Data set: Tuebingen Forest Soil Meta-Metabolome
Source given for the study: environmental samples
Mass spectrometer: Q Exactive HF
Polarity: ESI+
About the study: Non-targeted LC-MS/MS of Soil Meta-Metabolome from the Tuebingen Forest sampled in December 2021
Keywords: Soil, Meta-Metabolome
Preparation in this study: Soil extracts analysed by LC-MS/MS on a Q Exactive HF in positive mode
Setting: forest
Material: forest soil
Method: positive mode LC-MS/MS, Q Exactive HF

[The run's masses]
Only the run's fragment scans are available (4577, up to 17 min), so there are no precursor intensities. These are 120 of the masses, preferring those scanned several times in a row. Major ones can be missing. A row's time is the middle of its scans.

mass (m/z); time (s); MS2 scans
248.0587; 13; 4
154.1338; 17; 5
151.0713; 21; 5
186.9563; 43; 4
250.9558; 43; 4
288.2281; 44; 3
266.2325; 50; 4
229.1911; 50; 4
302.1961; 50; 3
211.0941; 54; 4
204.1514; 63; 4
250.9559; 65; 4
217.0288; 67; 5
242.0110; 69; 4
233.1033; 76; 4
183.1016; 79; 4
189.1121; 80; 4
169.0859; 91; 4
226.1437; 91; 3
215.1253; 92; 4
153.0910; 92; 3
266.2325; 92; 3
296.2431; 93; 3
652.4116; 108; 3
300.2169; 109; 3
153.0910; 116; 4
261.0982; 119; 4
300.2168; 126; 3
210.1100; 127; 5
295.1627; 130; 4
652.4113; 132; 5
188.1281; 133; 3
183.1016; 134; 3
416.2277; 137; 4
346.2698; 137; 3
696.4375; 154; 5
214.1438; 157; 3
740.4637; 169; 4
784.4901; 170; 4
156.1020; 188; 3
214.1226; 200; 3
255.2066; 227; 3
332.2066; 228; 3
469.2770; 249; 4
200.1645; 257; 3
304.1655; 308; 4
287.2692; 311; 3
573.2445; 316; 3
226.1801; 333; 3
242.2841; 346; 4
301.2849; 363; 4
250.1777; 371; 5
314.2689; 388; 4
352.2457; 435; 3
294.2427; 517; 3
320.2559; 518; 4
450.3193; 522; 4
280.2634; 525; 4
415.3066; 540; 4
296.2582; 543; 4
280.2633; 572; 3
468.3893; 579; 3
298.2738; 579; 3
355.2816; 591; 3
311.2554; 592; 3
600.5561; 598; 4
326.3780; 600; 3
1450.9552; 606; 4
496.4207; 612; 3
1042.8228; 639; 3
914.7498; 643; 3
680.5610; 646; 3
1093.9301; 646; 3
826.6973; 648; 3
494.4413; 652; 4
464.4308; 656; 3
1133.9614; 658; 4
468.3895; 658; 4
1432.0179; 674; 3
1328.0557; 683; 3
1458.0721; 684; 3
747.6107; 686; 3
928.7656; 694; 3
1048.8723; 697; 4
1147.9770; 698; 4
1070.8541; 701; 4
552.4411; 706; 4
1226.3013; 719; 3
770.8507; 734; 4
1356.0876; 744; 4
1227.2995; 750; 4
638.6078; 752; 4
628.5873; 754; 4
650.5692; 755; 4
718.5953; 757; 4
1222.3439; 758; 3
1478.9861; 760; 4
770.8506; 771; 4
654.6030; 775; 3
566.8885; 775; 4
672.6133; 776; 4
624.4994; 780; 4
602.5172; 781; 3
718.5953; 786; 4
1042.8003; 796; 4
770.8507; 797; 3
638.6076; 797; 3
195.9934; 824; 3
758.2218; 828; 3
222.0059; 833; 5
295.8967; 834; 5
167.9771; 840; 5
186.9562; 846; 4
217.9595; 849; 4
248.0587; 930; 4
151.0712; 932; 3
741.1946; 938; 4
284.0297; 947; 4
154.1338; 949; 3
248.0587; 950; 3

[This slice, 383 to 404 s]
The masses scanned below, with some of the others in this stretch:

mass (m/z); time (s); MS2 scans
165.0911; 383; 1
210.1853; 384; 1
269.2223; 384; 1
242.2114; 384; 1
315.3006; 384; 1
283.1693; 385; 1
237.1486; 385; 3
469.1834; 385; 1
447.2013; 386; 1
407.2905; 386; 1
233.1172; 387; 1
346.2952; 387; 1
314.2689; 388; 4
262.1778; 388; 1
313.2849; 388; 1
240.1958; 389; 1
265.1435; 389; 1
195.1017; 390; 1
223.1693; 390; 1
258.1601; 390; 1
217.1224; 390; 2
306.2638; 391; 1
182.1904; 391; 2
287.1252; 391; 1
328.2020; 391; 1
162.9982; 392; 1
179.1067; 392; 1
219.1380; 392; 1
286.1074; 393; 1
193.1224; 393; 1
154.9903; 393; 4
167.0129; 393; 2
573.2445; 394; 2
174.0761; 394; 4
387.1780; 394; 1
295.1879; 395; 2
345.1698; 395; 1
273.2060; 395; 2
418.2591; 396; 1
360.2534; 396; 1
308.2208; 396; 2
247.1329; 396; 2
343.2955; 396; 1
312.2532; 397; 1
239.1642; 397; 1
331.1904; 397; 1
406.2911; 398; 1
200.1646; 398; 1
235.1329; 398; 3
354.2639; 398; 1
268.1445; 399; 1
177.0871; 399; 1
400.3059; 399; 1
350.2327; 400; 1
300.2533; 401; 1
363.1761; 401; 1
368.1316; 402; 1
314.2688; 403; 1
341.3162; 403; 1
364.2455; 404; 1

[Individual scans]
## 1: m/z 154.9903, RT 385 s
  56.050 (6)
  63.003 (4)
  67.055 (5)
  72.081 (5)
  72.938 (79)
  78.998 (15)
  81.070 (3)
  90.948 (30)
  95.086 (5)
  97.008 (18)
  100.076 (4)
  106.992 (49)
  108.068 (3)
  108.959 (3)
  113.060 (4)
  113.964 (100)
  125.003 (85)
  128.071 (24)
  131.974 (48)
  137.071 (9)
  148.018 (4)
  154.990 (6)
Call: Likely iron adduct ion: FeC4H7N2O+.

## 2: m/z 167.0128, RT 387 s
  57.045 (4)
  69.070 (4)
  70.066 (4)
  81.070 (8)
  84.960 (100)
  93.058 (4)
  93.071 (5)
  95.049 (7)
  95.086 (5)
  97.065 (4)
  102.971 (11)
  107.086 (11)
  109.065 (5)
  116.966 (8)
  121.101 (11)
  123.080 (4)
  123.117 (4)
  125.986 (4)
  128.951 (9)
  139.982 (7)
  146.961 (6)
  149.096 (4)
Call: Likely calcium adduct ion: CaC5H7N2O2+.

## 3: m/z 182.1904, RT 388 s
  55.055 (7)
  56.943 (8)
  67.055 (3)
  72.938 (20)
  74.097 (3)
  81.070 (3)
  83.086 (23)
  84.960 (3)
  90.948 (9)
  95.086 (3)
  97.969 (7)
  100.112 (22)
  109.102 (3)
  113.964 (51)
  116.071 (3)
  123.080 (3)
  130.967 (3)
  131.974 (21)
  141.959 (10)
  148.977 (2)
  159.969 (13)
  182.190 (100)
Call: Ion formula C12H24N+; adduct and structure open.

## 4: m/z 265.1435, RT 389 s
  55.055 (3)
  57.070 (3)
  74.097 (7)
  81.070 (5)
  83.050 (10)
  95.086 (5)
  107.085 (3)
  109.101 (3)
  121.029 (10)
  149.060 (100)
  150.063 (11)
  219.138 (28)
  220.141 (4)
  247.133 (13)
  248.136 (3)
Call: Tentatively 5-(4-ethoxyphenyl)-3,3-dimethyl-5-oxopentanoic acid, CCOc1ccc(C(=O)CC(C)(C)CC(=O)O)cc1 (C15H20O4, [M+H]+).
Peak formulas, by exact mass:
247.133 C15H19O3+ (loss of H2O)
219.138 C14H19O2+ (loss of CH2O2)
149.060 C9H9O2+ (loss of C6H12O2)
121.029 C7H5O2+ (loss of C8H16O2)
95.086 C7H11+ (loss of C8H10O4)
83.050 C5H7O+ (loss of C10H14O3)
81.070 C6H9+ (loss of C9H12O4)
Structure candidates for C15H20O4 [M+H]+, most likely first:
5-(4-ethoxyphenyl)-3,3-dimethyl-5-oxopentanoic acid, CCOc1ccc(C(=O)CC(C)(C)CC(=O)O)cc1 (0.61)
not listed (0.39)

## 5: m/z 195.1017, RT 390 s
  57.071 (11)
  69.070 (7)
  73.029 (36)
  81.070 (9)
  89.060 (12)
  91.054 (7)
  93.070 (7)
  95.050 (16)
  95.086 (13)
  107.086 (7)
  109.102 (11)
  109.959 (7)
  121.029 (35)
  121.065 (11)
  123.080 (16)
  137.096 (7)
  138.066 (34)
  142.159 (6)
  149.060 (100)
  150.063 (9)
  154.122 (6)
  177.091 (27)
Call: Ion formula C11H15O3+; adduct and structure open.
Peak formulas, by exact mass:
177.091 C11H13O2+ (loss of H2O)
149.060 C9H9O2+ (loss of C2H6O)
137.096 C9H13O+ (loss of C2H2O2)
123.080 C8H11O+ (loss of C3H4O2)
121.065 C8H9O+ (loss of C3H6O2)
121.029 C7H5O2+ (loss of C4H10O)
109.102 C8H13+ (loss of C3H2O3)
107.086 C8H11+ (loss of C3H4O3)
95.086 C7H11+ (loss of C4H4O3)
95.050 C6H7O+ (loss of C5H8O2)
93.070 C7H9+ (loss of C4H6O3)
91.054 C7H7+ (loss of C4H8O3)
81.070 C6H9+ (loss of C5H6O3)
73.029 C3H5O2+ (loss of C8H10O)
69.070 C5H9+ (loss of C6H6O3)
57.071 C4H9+ (loss of C7H6O3)

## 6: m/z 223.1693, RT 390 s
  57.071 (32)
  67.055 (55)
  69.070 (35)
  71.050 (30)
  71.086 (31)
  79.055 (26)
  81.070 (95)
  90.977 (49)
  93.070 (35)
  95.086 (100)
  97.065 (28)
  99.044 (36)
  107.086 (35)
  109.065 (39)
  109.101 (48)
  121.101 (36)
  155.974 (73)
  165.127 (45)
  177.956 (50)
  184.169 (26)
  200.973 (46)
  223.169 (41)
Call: Ion C14H23O2+, likely [M+H]+ of C14H22O2; structure open.
Peak formulas, by exact mass:
223.169 precursor
165.127 C11H17O+ (loss of C3H6O)
121.101 C9H13+ (loss of C5H10O2)
109.101 C8H13+ (loss of C6H10O2)
109.065 C7H9O+ (loss of C7H14O)
107.086 C8H11+ (loss of C6H12O2)
99.044 C5H7O2+ (loss of C9H16)
97.065 C6H9O+ (loss of C8H14O)
95.086 C7H11+ (loss of C7H12O2)
93.070 C7H9+ (loss of C7H14O2)
81.070 C6H9+ (loss of C8H14O2)
79.055 C6H7+ (loss of C8H16O2)
71.086 C5H11+ (loss of C9H12O2)
71.050 C4H7O+ (loss of C10H16O)
69.070 C5H9+ (loss of C9H14O2)
67.055 C5H7+ (loss of C9H16O2)
57.071 C4H9+ (loss of C10H14O2)
Structure candidates for C14H22O2 [M+H]+, most likely first:
tetradeca-3,11-diene-2,13-dione, CC(=O)C=CCCCCCCC=CC(C)=O (0.04)
prop-2-enyl undeca-2,7-dienoate, C=CCOC(=O)C=CCCCC=CCCC (0.04)
not listed (0.92)

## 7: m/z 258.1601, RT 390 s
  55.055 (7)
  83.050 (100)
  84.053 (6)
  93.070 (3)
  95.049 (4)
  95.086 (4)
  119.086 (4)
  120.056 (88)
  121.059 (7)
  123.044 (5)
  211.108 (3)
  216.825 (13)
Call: Candidate ion formulas, none certain: C15H20N3O+ 0.73. The first would be C15H19N3O as [M+H]+. If C15H20N3O+: fragments: 120.056 C6H6N3+, 95.086 C7H11+, 83.050 C5H7O+, 55.055 C4H7+.

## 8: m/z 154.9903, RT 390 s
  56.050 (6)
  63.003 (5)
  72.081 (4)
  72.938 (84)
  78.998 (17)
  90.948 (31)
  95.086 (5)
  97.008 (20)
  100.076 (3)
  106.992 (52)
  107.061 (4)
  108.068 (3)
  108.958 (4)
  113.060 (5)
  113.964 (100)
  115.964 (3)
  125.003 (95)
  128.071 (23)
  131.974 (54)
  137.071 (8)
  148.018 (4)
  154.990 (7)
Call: Likely iron adduct ion: FeC4H7N2O+.

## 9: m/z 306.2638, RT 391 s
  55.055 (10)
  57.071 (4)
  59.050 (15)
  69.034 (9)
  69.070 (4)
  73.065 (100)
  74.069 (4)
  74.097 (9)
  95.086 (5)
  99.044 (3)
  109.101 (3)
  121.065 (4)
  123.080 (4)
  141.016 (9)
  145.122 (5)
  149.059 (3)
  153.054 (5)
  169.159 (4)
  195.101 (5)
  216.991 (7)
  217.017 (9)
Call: Ion formula C16H36NO4+; adduct and structure open.
Peak formulas, by exact mass:
145.122 C8H17O2+ (loss of C8H19NO2)
123.080 C8H11O+
95.086 C7H11+
73.065 C4H9O+
69.034 C4H5O+
59.050 C3H7O+
57.071 C4H9+
55.055 C4H7+
Structure candidates for C16H32O4 [M+NH4]+, most likely first:
1,6,11,16-tetraoxacycloicosane, C1CCOCCCCOCCCCOCCCCOC1 (0.33)
not listed (0.67)

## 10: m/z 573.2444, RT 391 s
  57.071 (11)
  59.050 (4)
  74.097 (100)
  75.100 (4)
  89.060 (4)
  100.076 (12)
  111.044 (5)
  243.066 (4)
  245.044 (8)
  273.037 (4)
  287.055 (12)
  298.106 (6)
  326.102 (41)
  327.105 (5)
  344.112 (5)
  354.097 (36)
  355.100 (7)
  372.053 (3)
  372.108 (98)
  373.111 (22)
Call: By mass alone: 100.076 C5H10NO+, 74.097 C4H12N+.

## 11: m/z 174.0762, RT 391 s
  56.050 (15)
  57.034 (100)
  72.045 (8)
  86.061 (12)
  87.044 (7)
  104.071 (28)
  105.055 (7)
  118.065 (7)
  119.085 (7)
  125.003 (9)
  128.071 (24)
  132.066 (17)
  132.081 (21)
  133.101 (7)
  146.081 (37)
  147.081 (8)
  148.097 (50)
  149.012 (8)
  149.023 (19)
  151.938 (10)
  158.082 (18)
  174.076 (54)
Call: Ion formula C7H12NO4+; adduct and structure open.
Peak formulas, by exact mass:
174.076 precursor
146.081 C6H12NO3+ (loss of CO)
132.066 C5H10NO3+ (loss of C2H2O)
128.071 C6H10NO2+ (loss of CH2O2)
105.055 C4H9O3+ (loss of C3H3NO)
104.071 C4H10NO2+ (loss of C3H2O2)
87.044 C4H7O2+ (loss of C3H5NO2)
86.061 C4H8NO+ (loss of C3H4O3)
72.045 C3H6NO+ (loss of C4H6O3)
57.034 C3H5O+ (loss of C4H7NO3)
56.050 C3H6N+ (loss of C4H6O4)

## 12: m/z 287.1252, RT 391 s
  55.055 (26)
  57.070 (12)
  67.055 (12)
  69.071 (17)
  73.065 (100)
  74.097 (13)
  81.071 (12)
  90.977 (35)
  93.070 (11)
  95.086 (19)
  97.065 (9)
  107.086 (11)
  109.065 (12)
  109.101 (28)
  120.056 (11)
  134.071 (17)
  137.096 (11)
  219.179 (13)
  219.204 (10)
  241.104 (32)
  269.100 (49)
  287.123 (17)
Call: Elutes with scan 4, and the two masses fit one molecule, C15H20O4, as [M+H]+ there and [M+Na]+ here. So this ion is probably C15H20NaO4+.
Peak formulas, by exact mass:
287.123 precursor
137.096 C9H13O+ (loss of C6H7NaO3)
109.101 C8H13+ (loss of C7H7NaO4)
109.065 C7H9O+ (loss of C8H11NaO3)
107.086 C8H11+ (loss of C7H9NaO4)
97.065 C6H9O+ (loss of C9H11NaO3)
95.086 C7H11+ (loss of C8H9NaO4)
93.070 C7H9+ (loss of C8H11NaO4)
81.071 C6H9+
73.065 C4H9O+
69.071 C5H9+
67.055 C5H7+
57.070 C4H9+
55.055 C4H7+

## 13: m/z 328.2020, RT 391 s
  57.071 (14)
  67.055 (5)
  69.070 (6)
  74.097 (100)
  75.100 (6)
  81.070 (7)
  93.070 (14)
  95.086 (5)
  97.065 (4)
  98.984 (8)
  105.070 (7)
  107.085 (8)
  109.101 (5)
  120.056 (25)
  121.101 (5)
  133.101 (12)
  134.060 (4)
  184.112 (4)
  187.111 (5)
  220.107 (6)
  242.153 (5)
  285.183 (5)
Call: Candidate ion formulas, none certain: C19H26N3O2+ 0.59. The first would be C19H25N3O2 as [M+H]+. If C19H26N3O2+: fragments: 134.060 C8H8NO+, 133.101 C10H13+, 121.101 C9H13+, 120.056 C6H6N3+, 109.101 C8H13+, 107.085 C8H11+, 105.070 C8H9+, 97.065 C6H9O+, 95.086 C7H11+, 93.070 C7H9+, 81.070 C6H9+, 74.097 C4H12N+, 69.070 C5H9+, 67.055 C5H7+, 57.071 C4H9+.

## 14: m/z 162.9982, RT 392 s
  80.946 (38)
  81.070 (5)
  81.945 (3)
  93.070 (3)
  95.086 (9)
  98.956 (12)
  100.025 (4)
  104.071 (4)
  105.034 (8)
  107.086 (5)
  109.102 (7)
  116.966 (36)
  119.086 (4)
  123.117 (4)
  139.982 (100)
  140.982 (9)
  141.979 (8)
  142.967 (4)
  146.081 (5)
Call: Likely inorganic or metal-containing ion.

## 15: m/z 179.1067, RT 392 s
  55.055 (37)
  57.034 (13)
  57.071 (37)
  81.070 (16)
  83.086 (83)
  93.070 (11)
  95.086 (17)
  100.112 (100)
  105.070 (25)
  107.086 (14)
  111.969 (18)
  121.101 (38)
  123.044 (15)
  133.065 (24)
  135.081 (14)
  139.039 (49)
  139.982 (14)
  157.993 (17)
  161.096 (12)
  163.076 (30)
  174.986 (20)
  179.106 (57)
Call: Ion formula C11H15O2+; adduct and structure open.
Peak formulas, by exact mass:
179.106 precursor
163.076 C10H11O2+ (loss of CH4)
161.096 C11H13O+ (loss of H2O)
135.081 C9H11O+ (loss of C2H4O)
133.065 C9H9O+ (loss of C2H6O)
123.044 C7H7O2+ (loss of C4H8)
121.101 C9H13+ (loss of C2H2O2)
107.086 C8H11+ (loss of C3H4O2)
105.070 C8H9+ (loss of C3H6O2)
95.086 C7H11+ (loss of C4H4O2)
93.070 C7H9+ (loss of C4H6O2)
83.086 C6H11+ (loss of C5H4O2)
81.070 C6H9+ (loss of C5H6O2)
57.071 C4H9+ (loss of C7H6O2)
57.034 C3H5O+ (loss of C8H10O)
55.055 C4H7+ (loss of C7H8O2)

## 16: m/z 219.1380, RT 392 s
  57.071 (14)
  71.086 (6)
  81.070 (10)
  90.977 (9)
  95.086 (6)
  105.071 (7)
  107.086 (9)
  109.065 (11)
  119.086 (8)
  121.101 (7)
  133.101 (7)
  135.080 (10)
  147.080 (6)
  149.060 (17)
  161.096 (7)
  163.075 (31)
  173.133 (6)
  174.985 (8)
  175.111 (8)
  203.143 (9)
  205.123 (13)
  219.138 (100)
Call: Ion formula C14H19O2+; adduct and structure open.
Peak formulas, by exact mass:
219.138 precursor
205.123 C13H17O2+ (loss of CH2)
173.133 C13H17+ (loss of CH2O2)
163.075 C10H11O2+ (loss of C4H8)
161.096 C11H13O+ (loss of C3H6O)
149.060 C9H9O2+ (loss of C5H10)
147.080 C10H11O+ (loss of C4H8O)
135.080 C9H11O+ (loss of C5H8O)
133.101 C10H13+ (loss of C4H6O2)
121.101 C9H13+ (loss of C5H6O2)
119.086 C9H11+ (loss of C5H8O2)
109.065 C7H9O+ (loss of C7H10O)
107.086 C8H11+ (loss of C6H8O2)
105.071 C8H9+ (loss of C6H10O2)
95.086 C7H11+ (loss of C7H8O2)
81.070 C6H9+ (loss of C8H10O2)
71.086 C5H11+ (loss of C9H8O2)
57.071 C4H9+ (loss of C10H10O2)

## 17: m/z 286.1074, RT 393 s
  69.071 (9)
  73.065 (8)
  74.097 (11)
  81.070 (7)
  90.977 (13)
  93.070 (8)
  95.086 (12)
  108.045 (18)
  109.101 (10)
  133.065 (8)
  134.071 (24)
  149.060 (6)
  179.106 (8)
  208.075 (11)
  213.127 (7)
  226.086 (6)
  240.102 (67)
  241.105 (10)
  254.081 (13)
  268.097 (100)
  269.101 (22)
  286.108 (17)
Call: Ion C16H16NO4+, likely [M+H]+ of C16H15NO4; structure open.
Peak formulas, by exact mass:
286.108 precursor
268.097 C16H14NO3+ (loss of H2O)
240.102 C15H14NO2+ (loss of CH2O2)
149.060 C9H9O2+ (loss of C7H7NO2)
133.065 C9H9O+ (loss of C7H7NO3)
108.045 C6H6NO+ (loss of C10H10O3)
95.086 C7H11+ (loss of C9H5NO4)
93.070 C7H9+ (loss of C9H7NO4)
81.070 C6H9+
73.065 C4H9O+
69.071 C5H9+

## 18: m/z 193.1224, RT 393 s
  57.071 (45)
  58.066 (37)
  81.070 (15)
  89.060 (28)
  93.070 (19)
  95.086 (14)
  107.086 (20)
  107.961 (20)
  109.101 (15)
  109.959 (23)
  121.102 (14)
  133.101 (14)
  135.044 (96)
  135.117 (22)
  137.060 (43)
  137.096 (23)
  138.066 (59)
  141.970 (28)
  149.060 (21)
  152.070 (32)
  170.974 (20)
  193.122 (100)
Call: Ion formula C12H17O2+; adduct and structure open.
Peak formulas, by exact mass:
193.122 precursor
149.060 C9H9O2+ (loss of C3H8)
137.096 C9H13O+ (loss of C3H4O)
137.060 C8H9O2+ (loss of C4H8)
135.117 C10H15+ (loss of C2H2O2)
135.044 C8H7O2+ (loss of C4H10)
133.101 C10H13+ (loss of C2H4O2)
121.102 C9H13+ (loss of C3H4O2)
109.101 C8H13+ (loss of C4H4O2)
107.086 C8H11+ (loss of C4H6O2)
95.086 C7H11+ (loss of C5H6O2)
93.070 C7H9+ (loss of C5H8O2)
81.070 C6H9+ (loss of C6H8O2)
57.071 C4H9+ (loss of C8H8O2)
Structure candidates for C12H16O2 [M+H]+, most likely first:
Benzyl isovalerate, CC(C)CC(=O)OCc1ccccc1 (0.31)
not listed (0.69)

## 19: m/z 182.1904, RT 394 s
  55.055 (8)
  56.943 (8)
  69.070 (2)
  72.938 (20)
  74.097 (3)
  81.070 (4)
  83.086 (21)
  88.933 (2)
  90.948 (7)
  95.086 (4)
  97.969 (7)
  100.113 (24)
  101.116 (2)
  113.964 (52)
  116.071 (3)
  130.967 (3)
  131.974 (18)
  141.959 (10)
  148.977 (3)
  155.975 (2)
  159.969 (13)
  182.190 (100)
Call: Tentative composition C12H24N+.

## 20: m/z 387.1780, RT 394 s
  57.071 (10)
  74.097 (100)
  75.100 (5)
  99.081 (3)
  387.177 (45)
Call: Ion formula C20H28NaO6+; adduct and structure open. Another ion of the same compound would help confirm this. Some main peaks are unassigned, so the spectrum may be mixed.

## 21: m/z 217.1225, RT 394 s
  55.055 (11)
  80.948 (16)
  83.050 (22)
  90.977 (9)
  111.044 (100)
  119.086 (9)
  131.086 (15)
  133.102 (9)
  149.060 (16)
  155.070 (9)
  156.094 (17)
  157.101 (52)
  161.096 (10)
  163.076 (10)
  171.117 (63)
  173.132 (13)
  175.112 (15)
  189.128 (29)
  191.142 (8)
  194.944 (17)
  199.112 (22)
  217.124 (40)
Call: Ion formula C14H17O2+; adduct and structure open.
Peak formulas, by exact mass:
217.124 precursor
199.112 C14H15O+ (loss of H2O)
189.128 C13H17O+ (loss of CO)
175.112 C12H15O+ (loss of C2H2O)
173.132 C13H17+ (loss of CO2)
171.117 C13H15+ (loss of CH2O2)
163.076 C10H11O2+ (loss of C4H6)
161.096 C11H13O+ (loss of C3H4O)
157.101 C12H13+ (loss of C2H4O2)
156.094 C12H12+•
149.060 C9H9O2+ (loss of C5H8)
133.102 C10H13+ (loss of C4H4O2)
131.086 C10H11+ (loss of C4H6O2)
119.086 C9H11+ (loss of C5H6O2)
111.044 C6H7O2+ (loss of C8H10)
83.050 C5H7O+ (loss of C9H10O)
55.055 C4H7+ (loss of C10H10O2)

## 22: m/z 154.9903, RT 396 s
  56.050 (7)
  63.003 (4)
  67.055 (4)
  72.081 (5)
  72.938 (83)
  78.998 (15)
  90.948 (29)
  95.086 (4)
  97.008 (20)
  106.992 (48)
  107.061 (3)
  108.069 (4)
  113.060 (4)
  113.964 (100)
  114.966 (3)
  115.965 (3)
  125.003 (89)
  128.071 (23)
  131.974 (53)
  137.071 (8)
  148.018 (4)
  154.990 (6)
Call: Likely iron adduct ion: FeC4H7N2O+.

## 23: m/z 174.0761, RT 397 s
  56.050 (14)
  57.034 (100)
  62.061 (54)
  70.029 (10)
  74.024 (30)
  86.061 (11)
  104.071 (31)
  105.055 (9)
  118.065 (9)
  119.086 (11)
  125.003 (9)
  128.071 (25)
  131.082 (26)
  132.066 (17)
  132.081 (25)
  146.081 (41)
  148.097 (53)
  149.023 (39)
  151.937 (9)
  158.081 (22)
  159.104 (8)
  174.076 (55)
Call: Ion formula C7H12NO4+; adduct and structure open.
Peak formulas, by exact mass:
174.076 precursor
146.081 C6H12NO3+ (loss of CO)
132.066 C5H10NO3+ (loss of C2H2O)
128.071 C6H10NO2+ (loss of CH2O2)
105.055 C4H9O3+ (loss of C3H3NO)
104.071 C4H10NO2+ (loss of C3H2O2)
86.061 C4H8NO+ (loss of C3H4O3)
74.024 C2H4NO2+ (loss of C5H8O2)
70.029 C3H4NO+ (loss of C4H8O3)
62.061 C2H8NO+ (loss of C5H4O3)
57.034 C3H5O+ (loss of C4H7NO3)
56.050 C3H6N+ (loss of C4H6O4)

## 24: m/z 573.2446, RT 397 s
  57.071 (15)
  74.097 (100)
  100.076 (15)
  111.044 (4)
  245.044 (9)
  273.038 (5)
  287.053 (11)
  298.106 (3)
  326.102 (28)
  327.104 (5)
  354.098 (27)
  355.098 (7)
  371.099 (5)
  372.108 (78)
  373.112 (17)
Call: By mass alone: 100.076 C5H10NO+, 74.097 C4H12N+, 57.071 C4H9+.

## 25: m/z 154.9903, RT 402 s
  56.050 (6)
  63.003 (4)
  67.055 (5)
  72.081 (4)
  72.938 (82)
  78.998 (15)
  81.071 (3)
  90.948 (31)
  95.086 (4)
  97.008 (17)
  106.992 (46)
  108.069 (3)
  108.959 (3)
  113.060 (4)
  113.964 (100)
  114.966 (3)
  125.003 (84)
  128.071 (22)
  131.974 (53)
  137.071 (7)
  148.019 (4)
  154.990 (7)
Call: Likely iron adduct ion: FeC4H7N2O+.

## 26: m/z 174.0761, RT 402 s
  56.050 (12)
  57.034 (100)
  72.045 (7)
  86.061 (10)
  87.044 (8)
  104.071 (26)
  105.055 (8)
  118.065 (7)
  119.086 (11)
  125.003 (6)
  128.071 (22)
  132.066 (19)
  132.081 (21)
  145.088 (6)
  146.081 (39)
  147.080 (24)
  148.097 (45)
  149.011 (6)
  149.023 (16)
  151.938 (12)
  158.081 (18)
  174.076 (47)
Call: Ion formula C7H12NO4+; adduct and structure open.
Peak formulas, by exact mass:
174.076 precursor
146.081 C6H12NO3+ (loss of CO)
132.066 C5H10NO3+ (loss of C2H2O)
128.071 C6H10NO2+ (loss of CH2O2)
105.055 C4H9O3+ (loss of C3H3NO)
104.071 C4H10NO2+ (loss of C3H2O2)
87.044 C4H7O2+ (loss of C3H5NO2)
86.061 C4H8NO+ (loss of C3H4O3)
72.045 C3H6NO+ (loss of C4H6O3)
57.034 C3H5O+ (loss of C4H7NO3)
56.050 C3H6N+ (loss of C4H6O4)

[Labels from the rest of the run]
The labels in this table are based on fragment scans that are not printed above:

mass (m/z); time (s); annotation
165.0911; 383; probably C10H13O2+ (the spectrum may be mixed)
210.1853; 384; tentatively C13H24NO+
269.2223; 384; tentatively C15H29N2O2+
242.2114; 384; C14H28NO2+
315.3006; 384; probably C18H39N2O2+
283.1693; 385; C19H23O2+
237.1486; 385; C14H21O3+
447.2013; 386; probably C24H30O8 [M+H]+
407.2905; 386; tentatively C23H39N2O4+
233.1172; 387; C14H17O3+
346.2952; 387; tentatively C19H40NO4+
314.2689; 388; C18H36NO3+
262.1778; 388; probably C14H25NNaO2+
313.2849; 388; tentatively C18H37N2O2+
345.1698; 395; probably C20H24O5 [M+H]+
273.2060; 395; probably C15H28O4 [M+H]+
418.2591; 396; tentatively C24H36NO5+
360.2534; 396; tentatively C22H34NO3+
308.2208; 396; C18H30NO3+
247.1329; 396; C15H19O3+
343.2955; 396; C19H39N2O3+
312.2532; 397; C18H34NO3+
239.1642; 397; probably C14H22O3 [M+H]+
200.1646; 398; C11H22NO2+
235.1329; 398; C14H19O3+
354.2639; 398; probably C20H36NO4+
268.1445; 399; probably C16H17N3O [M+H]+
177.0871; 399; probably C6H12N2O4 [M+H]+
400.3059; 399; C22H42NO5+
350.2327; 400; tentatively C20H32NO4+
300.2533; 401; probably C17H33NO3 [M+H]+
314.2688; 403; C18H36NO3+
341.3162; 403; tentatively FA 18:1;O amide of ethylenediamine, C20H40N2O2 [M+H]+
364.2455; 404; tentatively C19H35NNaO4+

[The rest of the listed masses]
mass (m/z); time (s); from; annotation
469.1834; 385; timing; probably [M+Na]+ of the molecule that gives 447.2013 (C24H30O8)
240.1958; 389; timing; probably [M+NH4]+ of the molecule that gives 223.1693 (C14H22O2)
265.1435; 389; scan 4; tentatively 5-(4-ethoxyphenyl)-3,3-dimethyl-5-oxopentanoic acid, C15H20O4 [M+H]+
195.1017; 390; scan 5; C11H15O3+
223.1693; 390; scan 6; probably C14H22O2 [M+H]+
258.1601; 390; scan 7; no label
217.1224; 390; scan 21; C14H17O2+
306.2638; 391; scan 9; C16H36NO4+
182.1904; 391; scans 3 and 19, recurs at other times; probably C12H24N+ (perhaps background, or a peak's tail)
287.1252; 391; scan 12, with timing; probably [M+Na]+ of the molecule that gives 265.1435 (C15H20O4)
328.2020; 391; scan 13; no label
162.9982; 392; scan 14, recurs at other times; probably an inorganic or metal-containing ion (perhaps background, or a peak's tail)
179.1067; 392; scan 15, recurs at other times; C11H15O2+ (perhaps background, or a peak's tail)
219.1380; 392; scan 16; C14H19O2+
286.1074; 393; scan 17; probably C16H15NO4 [M+H]+
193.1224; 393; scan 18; C12H17O2+
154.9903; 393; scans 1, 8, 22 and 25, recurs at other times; probably an iron adduct ion (perhaps background, or a peak's tail)
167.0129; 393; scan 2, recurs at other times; probably a calcium adduct ion (perhaps background, or a peak's tail)
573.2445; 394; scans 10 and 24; no label
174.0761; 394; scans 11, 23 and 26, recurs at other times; C7H12NO4+ (perhaps background, or a peak's tail)
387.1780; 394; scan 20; probably C20H28NaO6+ (the spectrum may be mixed)
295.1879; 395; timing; probably [M+Na]+ of the molecule that gives 273.2060 (C15H28O4)
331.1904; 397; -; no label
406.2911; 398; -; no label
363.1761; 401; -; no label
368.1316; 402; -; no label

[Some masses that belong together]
- At 386 s, 2 masses probably come from one molecule, C24H30O8: 447.2013 [M+H]+ and 469.1834 [M+Na]+.
- At 389 s, 2 masses probably come from one molecule, tentatively 5-(4-ethoxyphenyl)-3,3-dimethyl-5-oxopentanoic acid (C15H20O4): 265.1435 [M+H]+ and 287.1252 [M+Na]+.
- At 390 s, 2 masses probably come from one molecule, C14H22O2: 223.1693 [M+H]+ and 240.1958 [M+NH4]+.
- At 395 s, 2 masses probably come from one molecule, C15H28O4: 273.2060 [M+H]+ and 295.1879 [M+Na]+.